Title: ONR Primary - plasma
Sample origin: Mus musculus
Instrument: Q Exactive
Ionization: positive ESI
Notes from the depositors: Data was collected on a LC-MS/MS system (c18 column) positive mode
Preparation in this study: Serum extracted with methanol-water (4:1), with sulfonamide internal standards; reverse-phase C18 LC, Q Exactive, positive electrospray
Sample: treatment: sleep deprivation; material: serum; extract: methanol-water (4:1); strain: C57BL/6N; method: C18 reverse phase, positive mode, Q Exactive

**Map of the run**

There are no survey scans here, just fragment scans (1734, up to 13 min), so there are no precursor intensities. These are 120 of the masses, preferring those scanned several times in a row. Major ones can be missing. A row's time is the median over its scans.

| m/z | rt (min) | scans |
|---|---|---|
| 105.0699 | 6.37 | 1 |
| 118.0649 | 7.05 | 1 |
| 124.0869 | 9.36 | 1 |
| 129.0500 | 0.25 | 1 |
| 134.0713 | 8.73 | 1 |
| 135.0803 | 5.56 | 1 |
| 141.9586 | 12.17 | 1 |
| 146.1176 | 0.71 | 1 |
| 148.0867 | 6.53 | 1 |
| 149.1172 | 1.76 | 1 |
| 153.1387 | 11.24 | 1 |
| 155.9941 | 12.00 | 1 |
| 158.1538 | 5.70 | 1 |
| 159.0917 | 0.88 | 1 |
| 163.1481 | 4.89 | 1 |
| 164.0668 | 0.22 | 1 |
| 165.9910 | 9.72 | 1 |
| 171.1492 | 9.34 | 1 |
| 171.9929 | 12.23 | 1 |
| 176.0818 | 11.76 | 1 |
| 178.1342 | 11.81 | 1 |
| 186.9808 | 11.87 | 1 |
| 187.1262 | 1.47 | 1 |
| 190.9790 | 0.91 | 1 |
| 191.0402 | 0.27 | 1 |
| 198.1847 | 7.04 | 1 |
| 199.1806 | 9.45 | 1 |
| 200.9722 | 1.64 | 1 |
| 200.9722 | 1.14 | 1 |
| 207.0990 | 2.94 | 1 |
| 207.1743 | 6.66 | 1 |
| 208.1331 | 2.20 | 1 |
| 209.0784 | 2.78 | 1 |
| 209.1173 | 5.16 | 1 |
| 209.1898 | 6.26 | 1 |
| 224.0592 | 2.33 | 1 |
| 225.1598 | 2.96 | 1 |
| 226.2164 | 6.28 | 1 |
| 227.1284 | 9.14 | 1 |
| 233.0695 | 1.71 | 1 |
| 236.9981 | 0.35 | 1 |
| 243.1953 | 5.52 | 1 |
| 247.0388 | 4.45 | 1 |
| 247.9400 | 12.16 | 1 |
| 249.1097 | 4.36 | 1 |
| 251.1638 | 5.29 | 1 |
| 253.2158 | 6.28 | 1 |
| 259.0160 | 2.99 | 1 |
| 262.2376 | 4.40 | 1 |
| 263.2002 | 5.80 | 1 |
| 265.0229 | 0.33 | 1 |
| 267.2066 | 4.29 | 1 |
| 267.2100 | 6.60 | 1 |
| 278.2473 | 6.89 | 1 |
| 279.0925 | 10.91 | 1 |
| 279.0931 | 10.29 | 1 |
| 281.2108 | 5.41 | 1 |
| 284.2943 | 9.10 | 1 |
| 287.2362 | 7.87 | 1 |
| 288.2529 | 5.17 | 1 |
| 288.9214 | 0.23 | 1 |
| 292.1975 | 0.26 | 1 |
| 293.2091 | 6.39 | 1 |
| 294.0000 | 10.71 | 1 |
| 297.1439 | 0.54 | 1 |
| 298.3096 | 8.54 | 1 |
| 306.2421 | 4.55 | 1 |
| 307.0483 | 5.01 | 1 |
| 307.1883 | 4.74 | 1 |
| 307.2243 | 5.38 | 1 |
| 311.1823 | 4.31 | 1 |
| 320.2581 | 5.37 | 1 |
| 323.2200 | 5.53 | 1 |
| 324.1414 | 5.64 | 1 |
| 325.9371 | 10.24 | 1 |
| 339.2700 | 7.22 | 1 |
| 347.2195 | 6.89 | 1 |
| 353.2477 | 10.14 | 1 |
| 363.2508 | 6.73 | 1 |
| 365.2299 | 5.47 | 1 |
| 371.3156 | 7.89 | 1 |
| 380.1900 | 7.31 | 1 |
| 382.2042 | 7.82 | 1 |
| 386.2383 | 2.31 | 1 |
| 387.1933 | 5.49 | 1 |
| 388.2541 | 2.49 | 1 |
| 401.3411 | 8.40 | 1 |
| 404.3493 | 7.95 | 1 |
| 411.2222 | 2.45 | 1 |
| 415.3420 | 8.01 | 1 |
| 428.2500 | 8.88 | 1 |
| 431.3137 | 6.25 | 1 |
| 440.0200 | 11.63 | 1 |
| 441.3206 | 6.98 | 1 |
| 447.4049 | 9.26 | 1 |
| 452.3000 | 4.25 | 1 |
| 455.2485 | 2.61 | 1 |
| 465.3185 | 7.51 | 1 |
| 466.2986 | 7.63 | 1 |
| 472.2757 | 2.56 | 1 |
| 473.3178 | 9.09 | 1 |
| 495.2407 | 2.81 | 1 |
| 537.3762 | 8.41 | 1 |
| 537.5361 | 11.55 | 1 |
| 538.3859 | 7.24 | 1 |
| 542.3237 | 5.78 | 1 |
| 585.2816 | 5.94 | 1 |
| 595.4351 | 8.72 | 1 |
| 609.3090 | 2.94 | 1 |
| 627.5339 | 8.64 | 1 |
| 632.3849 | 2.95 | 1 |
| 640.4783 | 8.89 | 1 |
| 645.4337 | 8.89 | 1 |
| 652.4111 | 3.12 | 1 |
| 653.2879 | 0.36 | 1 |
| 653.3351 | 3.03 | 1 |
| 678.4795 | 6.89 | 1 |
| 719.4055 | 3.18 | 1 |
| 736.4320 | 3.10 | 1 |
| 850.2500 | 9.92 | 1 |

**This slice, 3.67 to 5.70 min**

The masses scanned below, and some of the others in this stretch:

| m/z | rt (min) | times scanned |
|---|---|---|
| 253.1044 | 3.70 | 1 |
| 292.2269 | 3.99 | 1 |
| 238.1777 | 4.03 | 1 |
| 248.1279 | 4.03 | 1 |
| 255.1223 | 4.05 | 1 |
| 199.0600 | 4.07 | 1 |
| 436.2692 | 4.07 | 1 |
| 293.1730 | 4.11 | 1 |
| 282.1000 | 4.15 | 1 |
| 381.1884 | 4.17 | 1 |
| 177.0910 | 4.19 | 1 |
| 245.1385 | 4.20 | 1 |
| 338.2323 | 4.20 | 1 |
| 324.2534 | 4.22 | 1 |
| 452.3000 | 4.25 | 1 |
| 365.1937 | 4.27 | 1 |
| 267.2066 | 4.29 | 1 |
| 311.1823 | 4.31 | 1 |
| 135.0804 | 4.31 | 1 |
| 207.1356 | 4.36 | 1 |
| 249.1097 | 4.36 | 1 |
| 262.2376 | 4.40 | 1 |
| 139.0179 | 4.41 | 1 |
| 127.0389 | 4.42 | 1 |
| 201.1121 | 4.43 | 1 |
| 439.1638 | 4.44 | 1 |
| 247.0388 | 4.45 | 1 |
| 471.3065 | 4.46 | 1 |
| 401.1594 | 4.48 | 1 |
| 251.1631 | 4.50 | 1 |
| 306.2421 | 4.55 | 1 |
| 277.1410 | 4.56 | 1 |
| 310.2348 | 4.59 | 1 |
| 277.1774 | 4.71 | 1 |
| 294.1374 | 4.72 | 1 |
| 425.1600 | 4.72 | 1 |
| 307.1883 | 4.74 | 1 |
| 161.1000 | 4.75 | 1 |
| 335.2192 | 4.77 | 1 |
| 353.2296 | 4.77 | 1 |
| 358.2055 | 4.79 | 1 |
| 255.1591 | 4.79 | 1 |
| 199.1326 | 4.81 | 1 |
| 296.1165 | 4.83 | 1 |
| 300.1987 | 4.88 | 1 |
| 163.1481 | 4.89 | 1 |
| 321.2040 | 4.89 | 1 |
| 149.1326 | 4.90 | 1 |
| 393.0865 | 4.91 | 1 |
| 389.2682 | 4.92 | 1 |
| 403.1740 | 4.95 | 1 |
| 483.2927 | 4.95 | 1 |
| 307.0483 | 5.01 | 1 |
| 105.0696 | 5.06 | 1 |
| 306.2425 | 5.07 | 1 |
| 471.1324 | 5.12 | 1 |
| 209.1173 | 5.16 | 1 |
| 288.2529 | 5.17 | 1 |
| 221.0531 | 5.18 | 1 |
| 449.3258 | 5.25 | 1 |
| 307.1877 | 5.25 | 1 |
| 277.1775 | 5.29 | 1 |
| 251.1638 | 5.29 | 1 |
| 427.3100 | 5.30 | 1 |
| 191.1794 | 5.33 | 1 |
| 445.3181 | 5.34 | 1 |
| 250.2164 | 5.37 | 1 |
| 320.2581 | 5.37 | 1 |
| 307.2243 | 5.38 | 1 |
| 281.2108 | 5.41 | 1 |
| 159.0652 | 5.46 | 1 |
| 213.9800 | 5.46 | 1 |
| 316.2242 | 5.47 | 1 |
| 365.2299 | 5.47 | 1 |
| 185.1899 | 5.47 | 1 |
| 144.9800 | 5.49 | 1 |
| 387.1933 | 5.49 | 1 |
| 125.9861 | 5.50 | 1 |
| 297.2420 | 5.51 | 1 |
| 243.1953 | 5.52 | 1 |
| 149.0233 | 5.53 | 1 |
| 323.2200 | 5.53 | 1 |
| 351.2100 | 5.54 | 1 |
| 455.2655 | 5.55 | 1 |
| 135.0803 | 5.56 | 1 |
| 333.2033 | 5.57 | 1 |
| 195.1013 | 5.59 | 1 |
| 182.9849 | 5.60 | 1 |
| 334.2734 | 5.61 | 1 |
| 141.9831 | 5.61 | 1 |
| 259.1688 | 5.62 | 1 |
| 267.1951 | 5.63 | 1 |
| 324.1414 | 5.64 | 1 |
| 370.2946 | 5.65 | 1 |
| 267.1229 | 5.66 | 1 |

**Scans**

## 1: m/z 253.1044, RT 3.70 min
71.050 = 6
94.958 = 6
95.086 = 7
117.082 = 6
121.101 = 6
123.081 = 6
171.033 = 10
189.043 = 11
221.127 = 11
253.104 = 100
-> Composition C11H18NaO5+; not identified further. This ion alone may not settle the call.

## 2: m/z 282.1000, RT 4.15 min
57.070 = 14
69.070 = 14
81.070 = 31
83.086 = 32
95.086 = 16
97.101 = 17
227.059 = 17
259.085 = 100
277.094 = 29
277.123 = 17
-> Likely metal adduct ion. This scan alone may not settle the call. Confidence 0.69.

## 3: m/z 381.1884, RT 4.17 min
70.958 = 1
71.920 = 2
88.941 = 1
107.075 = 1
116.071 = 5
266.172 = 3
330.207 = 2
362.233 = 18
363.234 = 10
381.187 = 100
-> By mass alone: 116.071 C5H10NO2+.

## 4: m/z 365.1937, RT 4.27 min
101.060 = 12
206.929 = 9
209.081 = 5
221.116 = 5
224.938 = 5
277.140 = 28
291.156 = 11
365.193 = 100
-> Ion formula probably C18H30NaO6+. Confidence 0.66.
Fragment ions: m/z 365.193 C18H30NaO6+ (precursor); m/z 291.156 C15H24NaO4+ loss of C3H6O2; m/z 277.140 C14H22NaO4+ loss of C4H8O2; m/z 221.116 C11H18NaO3+; m/z 209.081 C11H13O4+; m/z 101.060 C5H9O2+

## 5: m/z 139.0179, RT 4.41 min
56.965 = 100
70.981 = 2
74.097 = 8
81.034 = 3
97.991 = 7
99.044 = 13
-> Likely inorganic or metal-containing ion. Confidence 0.80.

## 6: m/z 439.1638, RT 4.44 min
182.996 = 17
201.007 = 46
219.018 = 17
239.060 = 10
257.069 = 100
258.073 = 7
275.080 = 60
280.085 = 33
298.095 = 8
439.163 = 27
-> Ranked ion formulas (unconfirmed): C19H27N4O6S+, score 0.21.

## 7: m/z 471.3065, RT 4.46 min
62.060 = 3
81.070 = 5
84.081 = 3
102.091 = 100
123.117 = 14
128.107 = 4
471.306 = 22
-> Ion formula probably C24H43N2O7+. Confidence 0.80.
Fragment ions: m/z 471.306 C24H43N2O7+ (precursor); m/z 128.107 C7H14NO+; m/z 123.117 C9H15+; m/z 102.091 C5H12NO+; m/z 81.070 C6H9+

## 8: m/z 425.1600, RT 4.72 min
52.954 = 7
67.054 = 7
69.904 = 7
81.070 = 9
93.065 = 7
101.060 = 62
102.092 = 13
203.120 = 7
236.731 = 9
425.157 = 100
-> By mass alone: 102.092 C5H12NO+, 101.060 C5H9O2+, 81.070 C6H9+, 67.054 C5H7+.

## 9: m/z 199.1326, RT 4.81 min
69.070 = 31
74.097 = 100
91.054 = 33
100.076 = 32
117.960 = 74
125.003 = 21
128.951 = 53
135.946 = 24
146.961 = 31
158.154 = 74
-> Ion formula probably C11H19O3+. The call may need more than this one scan. Much of the strong signal is not assigned to this ion.

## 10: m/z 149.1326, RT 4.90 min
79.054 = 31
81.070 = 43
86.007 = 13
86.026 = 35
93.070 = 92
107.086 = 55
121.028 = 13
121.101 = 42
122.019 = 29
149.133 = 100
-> Composition C11H17+; not identified further. This scan alone may not settle the call. Confidence 0.97.
Fragment ions: m/z 149.133 C11H17+ (precursor); m/z 121.101 C9H13+ loss of C2H4; m/z 107.086 C8H11+ loss of C3H6; m/z 93.070 C7H9+ loss of C4H8; m/z 81.070 C6H9+ loss of C5H8; m/z 79.054 C6H7+ loss of C5H10

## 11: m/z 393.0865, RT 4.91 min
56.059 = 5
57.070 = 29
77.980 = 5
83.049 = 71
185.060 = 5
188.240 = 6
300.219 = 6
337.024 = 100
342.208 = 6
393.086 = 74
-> Mass differences fit C4H8 to 337.024. By mass alone: 83.049 C5H7O+, 57.070 C4H9+. Ranked ion formulas (unconfirmed): C16H17N4O6S+, score 0.49.

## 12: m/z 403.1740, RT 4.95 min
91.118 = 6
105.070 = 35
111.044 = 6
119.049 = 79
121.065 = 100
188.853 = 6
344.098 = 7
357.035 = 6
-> Likely formula C22H26O7 ([M+H]+, ion C22H27O7+). Confidence 0.77.
Fragment ions: m/z 121.065 C8H9O+; m/z 119.049 C8H7O+; m/z 111.044 C6H7O2+; m/z 105.070 C8H9+

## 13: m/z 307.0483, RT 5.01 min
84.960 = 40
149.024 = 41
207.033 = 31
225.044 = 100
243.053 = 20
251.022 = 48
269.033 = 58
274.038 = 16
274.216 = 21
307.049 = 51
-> Likely metal adduct ion. Confidence 0.87.

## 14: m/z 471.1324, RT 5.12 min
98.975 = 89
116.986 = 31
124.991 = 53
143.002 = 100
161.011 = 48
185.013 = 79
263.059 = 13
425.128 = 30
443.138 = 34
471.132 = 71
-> Mass differences fit CO to 443.138, CH2O2 to 425.128.

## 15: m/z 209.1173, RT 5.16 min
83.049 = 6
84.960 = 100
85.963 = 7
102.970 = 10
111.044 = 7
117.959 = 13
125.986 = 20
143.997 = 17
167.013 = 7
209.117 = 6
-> Ion formula probably C12H17O3+. Much of the strong signal is not assigned to this ion.

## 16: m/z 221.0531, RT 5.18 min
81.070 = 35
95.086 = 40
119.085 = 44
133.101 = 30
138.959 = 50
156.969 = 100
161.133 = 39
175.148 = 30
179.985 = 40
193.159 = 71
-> Not annotated.

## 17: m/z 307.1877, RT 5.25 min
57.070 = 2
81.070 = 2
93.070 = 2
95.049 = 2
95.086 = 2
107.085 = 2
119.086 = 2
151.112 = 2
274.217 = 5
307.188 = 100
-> Ion formula probably C16H28NaO4+. This scan alone may not settle the call. Confidence 0.70.
Fragment ions: m/z 307.188 C16H28NaO4+ (precursor); m/z 151.112 C10H15O+; m/z 119.086 C9H11+; m/z 107.085 C8H11+; m/z 95.086 C7H11+; m/z 95.049 C6H7O+; m/z 93.070 C7H9+; m/z 81.070 C6H9+; m/z 57.070 C4H9+
Structure candidates for C16H28O4 [M+Na]+, most likely first: 4-dodec-1-enoxy-4-oxobutanoic acid, CCCCCCCCCCC=COC(=O)CCC(=O)O 0.10; 1,4-dioxacyclooctadecane-5,18-dione, O=C1CCCCCCCCCCCCC(=O)OCCO1 0.03; other 0.87

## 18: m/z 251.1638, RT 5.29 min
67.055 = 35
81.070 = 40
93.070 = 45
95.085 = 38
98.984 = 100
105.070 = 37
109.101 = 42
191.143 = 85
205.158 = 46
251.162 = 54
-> Mass differences fit CH2O2 to 205.158, C2H4O2 to 191.143. By mass alone: 109.101 C8H13+, 105.070 C8H9+, 95.085 C7H11+, 93.070 C7H9+, 81.070 C6H9+, 67.055 C5H7+.

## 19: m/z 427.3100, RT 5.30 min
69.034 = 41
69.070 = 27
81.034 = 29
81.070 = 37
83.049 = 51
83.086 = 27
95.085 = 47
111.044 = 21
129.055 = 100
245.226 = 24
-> By mass alone: 129.055 C6H9O3+, 95.085 C7H11+, 83.086 C6H11+, 83.049 C5H7O+, 81.070 C6H9+, 81.034 C5H5O+, 69.070 C5H9+, 69.034 C4H5O+.

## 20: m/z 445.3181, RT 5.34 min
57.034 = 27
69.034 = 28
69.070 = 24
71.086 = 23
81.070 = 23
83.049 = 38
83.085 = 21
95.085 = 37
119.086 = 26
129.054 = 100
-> By mass alone: 129.054 C6H9O3+, 119.086 C9H11+, 95.085 C7H11+, 83.085 C6H11+, 83.049 C5H7O+, 81.070 C6H9+, 71.086 C5H11+, 69.070 C5H9+, 69.034 C4H5O+, 57.034 C3H5O+.

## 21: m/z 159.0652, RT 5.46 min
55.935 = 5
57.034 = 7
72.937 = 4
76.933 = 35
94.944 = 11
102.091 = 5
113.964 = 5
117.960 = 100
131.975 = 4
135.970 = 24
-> Ion formula probably C7H11O4+. This scan alone may not settle the call. Much of the strong signal is not assigned to this ion.

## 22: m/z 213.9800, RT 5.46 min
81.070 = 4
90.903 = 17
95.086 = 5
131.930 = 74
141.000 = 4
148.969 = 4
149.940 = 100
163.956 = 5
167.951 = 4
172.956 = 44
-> Likely inorganic or metal-containing ion. Confidence 0.80.

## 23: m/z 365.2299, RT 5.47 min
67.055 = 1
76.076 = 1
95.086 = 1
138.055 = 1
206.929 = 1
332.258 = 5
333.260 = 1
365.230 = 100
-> Ion formula probably C19H34NaO5+. This ion alone may not settle the call.

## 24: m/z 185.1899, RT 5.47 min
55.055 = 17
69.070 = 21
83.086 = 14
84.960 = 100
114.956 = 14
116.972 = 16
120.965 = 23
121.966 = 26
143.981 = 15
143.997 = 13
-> Ion formula probably C12H25O+. Much of the strong signal is not assigned to this ion.

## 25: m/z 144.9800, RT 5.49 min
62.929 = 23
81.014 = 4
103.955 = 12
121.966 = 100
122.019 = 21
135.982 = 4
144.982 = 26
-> Likely inorganic or metal-containing ion. Confidence 0.80.

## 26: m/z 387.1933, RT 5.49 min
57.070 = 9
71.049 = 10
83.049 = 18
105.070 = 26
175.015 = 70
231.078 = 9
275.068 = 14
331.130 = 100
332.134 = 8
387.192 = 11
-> Mass differences fit C4H8 to 331.130. By mass alone: 105.070 C8H9+, 83.049 C5H7O+, 71.049 C4H7O+, 57.070 C4H9+.

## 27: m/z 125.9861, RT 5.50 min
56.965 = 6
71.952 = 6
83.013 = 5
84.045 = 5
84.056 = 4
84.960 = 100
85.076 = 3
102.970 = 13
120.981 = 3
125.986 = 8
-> Probably not a sample metabolite as such: calcium adduct ion, CaC3H4NO2+. Confidence 0.65.

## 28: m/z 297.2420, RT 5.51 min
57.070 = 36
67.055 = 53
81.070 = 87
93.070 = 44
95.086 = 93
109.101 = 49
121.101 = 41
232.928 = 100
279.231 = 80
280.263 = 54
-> Composition C18H33O3+; not identified further. Confidence 0.97.
Fragment ions: m/z 279.231 C18H31O2+ loss of H2O; m/z 121.101 C9H13+; m/z 109.101 C8H13+; m/z 95.086 C7H11+; m/z 93.070 C7H9+; m/z 81.070 C6H9+; m/z 67.055 C5H7+; m/z 57.070 C4H9+

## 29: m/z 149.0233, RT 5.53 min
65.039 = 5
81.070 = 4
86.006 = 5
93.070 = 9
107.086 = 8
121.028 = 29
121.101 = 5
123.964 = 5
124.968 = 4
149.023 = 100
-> Composition C8H5O3+; not identified further.

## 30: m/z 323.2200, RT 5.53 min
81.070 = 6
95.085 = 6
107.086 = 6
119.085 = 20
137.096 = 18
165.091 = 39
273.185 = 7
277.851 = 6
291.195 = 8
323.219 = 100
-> By mass alone: 165.091 C10H13O2+, 137.096 C9H13O+, 119.085 C9H11+, 107.086 C8H11+, 95.085 C7H11+, 81.070 C6H9+.

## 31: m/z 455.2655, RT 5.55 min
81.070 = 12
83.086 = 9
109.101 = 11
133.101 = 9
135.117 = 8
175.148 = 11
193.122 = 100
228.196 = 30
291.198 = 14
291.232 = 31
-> By mass alone: 135.117 C10H15+, 133.101 C10H13+, 109.101 C8H13+, 83.086 C6H11+, 81.070 C6H9+. Ranked ion formulas (unconfirmed): C25H35N4O4+, score 0.20.

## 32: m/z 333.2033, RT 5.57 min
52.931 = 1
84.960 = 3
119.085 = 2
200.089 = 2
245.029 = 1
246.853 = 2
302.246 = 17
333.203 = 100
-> Composition C18H30NaO4+; not identified further. This ion alone may not settle the call.

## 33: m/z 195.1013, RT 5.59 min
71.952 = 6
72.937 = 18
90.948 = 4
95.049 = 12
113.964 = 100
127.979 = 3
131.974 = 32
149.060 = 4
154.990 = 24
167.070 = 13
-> Likely formula C11H14O3 ([M+H]+, ion C11H15O3+). Much of the strong signal is not assigned to this ion.

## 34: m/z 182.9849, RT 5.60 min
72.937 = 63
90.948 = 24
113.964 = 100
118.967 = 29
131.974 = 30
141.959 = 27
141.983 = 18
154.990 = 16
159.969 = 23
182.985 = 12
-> Likely inorganic or metal-containing ion. Confidence 0.80.

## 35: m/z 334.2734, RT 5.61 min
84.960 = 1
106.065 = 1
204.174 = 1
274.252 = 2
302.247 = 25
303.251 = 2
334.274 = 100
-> Likely formula C21H35NO2 ([M+H]+, ion C21H36NO2+). Confidence 0.83.
Fragment ions: m/z 334.274 C21H36NO2+ (precursor); m/z 302.247 C20H32NO+ loss of CH4O; m/z 274.252 C19H32N+ loss of C2H4O2

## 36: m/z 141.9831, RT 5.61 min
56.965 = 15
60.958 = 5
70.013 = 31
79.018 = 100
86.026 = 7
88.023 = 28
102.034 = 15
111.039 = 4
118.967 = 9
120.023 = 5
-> By mass alone: 79.018 C5H3O+.

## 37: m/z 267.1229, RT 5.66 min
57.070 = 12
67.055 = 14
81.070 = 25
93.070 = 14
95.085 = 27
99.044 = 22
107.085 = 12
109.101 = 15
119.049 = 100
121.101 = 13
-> Likely formula C14H18O5 ([M+H]+, ion C14H19O5+). Confidence 0.86.
Fragment ions: m/z 121.101 C9H13+; m/z 119.049 C8H7O+; m/z 109.101 C8H13+; m/z 107.085 C8H11+; m/z 99.044 C5H7O2+; m/z 95.085 C7H11+; m/z 93.070 C7H9+; m/z 81.070 C6H9+; m/z 67.055 C5H7+; m/z 57.070 C4H9+

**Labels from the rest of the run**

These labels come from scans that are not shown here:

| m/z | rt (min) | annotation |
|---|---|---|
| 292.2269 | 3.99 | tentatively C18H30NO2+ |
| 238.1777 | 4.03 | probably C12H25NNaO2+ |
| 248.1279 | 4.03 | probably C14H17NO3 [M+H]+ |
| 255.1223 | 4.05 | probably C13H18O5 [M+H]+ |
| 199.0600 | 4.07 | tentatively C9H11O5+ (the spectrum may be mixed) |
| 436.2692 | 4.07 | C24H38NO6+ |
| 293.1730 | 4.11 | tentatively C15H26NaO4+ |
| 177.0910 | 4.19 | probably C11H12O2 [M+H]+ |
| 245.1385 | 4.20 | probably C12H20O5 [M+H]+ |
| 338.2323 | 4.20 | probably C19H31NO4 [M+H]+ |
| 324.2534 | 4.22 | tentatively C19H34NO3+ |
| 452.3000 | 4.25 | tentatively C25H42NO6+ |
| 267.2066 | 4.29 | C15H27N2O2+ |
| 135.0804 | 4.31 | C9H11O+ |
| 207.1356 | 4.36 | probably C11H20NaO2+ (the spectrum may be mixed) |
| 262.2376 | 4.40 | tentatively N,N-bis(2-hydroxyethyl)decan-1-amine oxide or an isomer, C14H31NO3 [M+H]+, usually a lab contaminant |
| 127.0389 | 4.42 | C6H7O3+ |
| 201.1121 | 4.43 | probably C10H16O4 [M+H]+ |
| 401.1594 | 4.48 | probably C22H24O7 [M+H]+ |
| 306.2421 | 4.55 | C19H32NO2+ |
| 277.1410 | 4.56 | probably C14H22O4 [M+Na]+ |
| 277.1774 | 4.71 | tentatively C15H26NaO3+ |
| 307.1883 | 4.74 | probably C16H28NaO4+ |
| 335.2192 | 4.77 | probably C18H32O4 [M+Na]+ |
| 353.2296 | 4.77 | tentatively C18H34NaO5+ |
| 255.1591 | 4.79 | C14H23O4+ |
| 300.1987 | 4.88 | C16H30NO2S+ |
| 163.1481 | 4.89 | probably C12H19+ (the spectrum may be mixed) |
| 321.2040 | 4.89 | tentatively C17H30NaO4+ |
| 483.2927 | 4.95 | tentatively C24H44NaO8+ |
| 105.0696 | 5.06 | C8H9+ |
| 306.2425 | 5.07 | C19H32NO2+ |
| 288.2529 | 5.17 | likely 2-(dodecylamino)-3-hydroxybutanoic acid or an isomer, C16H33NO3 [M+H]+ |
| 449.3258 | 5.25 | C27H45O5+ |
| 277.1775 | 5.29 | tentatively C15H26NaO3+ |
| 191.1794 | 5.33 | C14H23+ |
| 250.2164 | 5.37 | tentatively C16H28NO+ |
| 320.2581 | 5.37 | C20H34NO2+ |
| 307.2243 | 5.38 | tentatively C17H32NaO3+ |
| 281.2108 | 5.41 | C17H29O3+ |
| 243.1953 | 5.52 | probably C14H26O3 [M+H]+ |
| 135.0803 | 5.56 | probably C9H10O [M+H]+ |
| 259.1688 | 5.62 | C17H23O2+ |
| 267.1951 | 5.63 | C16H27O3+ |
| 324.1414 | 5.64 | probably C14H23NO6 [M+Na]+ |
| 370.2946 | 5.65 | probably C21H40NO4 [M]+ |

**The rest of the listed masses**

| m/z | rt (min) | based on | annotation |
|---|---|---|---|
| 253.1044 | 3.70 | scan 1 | probably C11H18NaO5+ |
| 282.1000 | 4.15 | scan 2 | probably a metal adduct ion |
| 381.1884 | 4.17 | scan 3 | unlabelled |
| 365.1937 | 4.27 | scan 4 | tentatively C18H30NaO6+ |
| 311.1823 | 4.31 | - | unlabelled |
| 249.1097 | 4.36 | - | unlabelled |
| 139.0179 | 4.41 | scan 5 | probably an inorganic or metal-containing ion |
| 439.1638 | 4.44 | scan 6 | unlabelled |
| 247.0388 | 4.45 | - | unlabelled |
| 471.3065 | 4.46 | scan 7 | tentatively C24H43N2O7+ |
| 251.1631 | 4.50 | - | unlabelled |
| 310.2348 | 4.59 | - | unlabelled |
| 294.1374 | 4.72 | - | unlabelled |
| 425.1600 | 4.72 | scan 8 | unlabelled |
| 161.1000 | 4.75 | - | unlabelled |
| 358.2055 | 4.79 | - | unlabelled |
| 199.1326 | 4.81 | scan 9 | tentatively C11H19O3+ (the spectrum may be mixed) |
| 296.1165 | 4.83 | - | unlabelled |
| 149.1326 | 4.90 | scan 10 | probably C11H17+ |
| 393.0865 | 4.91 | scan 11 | unlabelled |
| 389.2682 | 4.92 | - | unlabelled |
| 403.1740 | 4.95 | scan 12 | probably C22H26O7 [M+H]+ |
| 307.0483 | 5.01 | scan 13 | probably a metal adduct ion |
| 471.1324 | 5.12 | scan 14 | unlabelled |
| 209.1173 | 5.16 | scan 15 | tentatively C12H17O3+ (the spectrum may be mixed) |
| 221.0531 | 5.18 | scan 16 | unlabelled |
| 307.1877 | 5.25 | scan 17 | tentatively C16H28NaO4+ |
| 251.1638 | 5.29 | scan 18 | unlabelled |
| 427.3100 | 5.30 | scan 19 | unlabelled |
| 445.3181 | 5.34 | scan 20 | unlabelled |
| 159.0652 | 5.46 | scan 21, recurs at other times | tentatively C7H11O4+ (the spectrum may be mixed) (perhaps background, or a peak's tail) |
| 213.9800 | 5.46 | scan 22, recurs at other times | probably an inorganic or metal-containing ion (perhaps background, or a peak's tail) |
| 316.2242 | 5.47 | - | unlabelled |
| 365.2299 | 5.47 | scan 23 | tentatively C19H34NaO5+ |
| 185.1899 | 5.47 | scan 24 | tentatively C12H25O+ (the spectrum may be mixed) |
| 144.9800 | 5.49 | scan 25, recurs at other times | probably an inorganic or metal-containing ion (perhaps background, or a peak's tail) |
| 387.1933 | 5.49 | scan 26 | unlabelled |
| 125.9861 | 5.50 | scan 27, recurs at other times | probably a calcium adduct ion (perhaps background, or a peak's tail) |
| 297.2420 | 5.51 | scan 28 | C18H33O3+ |
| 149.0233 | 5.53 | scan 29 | probably C8H5O3+ |
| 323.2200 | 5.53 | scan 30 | unlabelled |
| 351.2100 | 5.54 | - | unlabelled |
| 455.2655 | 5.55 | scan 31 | unlabelled |
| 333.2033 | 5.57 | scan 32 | probably C18H30NaO4+ |
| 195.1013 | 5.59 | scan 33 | probably C11H14O3 [M+H]+ (the spectrum may be mixed) |
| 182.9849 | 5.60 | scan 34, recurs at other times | probably an inorganic or metal-containing ion (perhaps background, or a peak's tail) |
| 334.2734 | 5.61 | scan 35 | probably C21H35NO2 [M+H]+ |
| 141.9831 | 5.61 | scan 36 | unlabelled |
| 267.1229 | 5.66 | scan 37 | probably C14H18O5 [M+H]+ |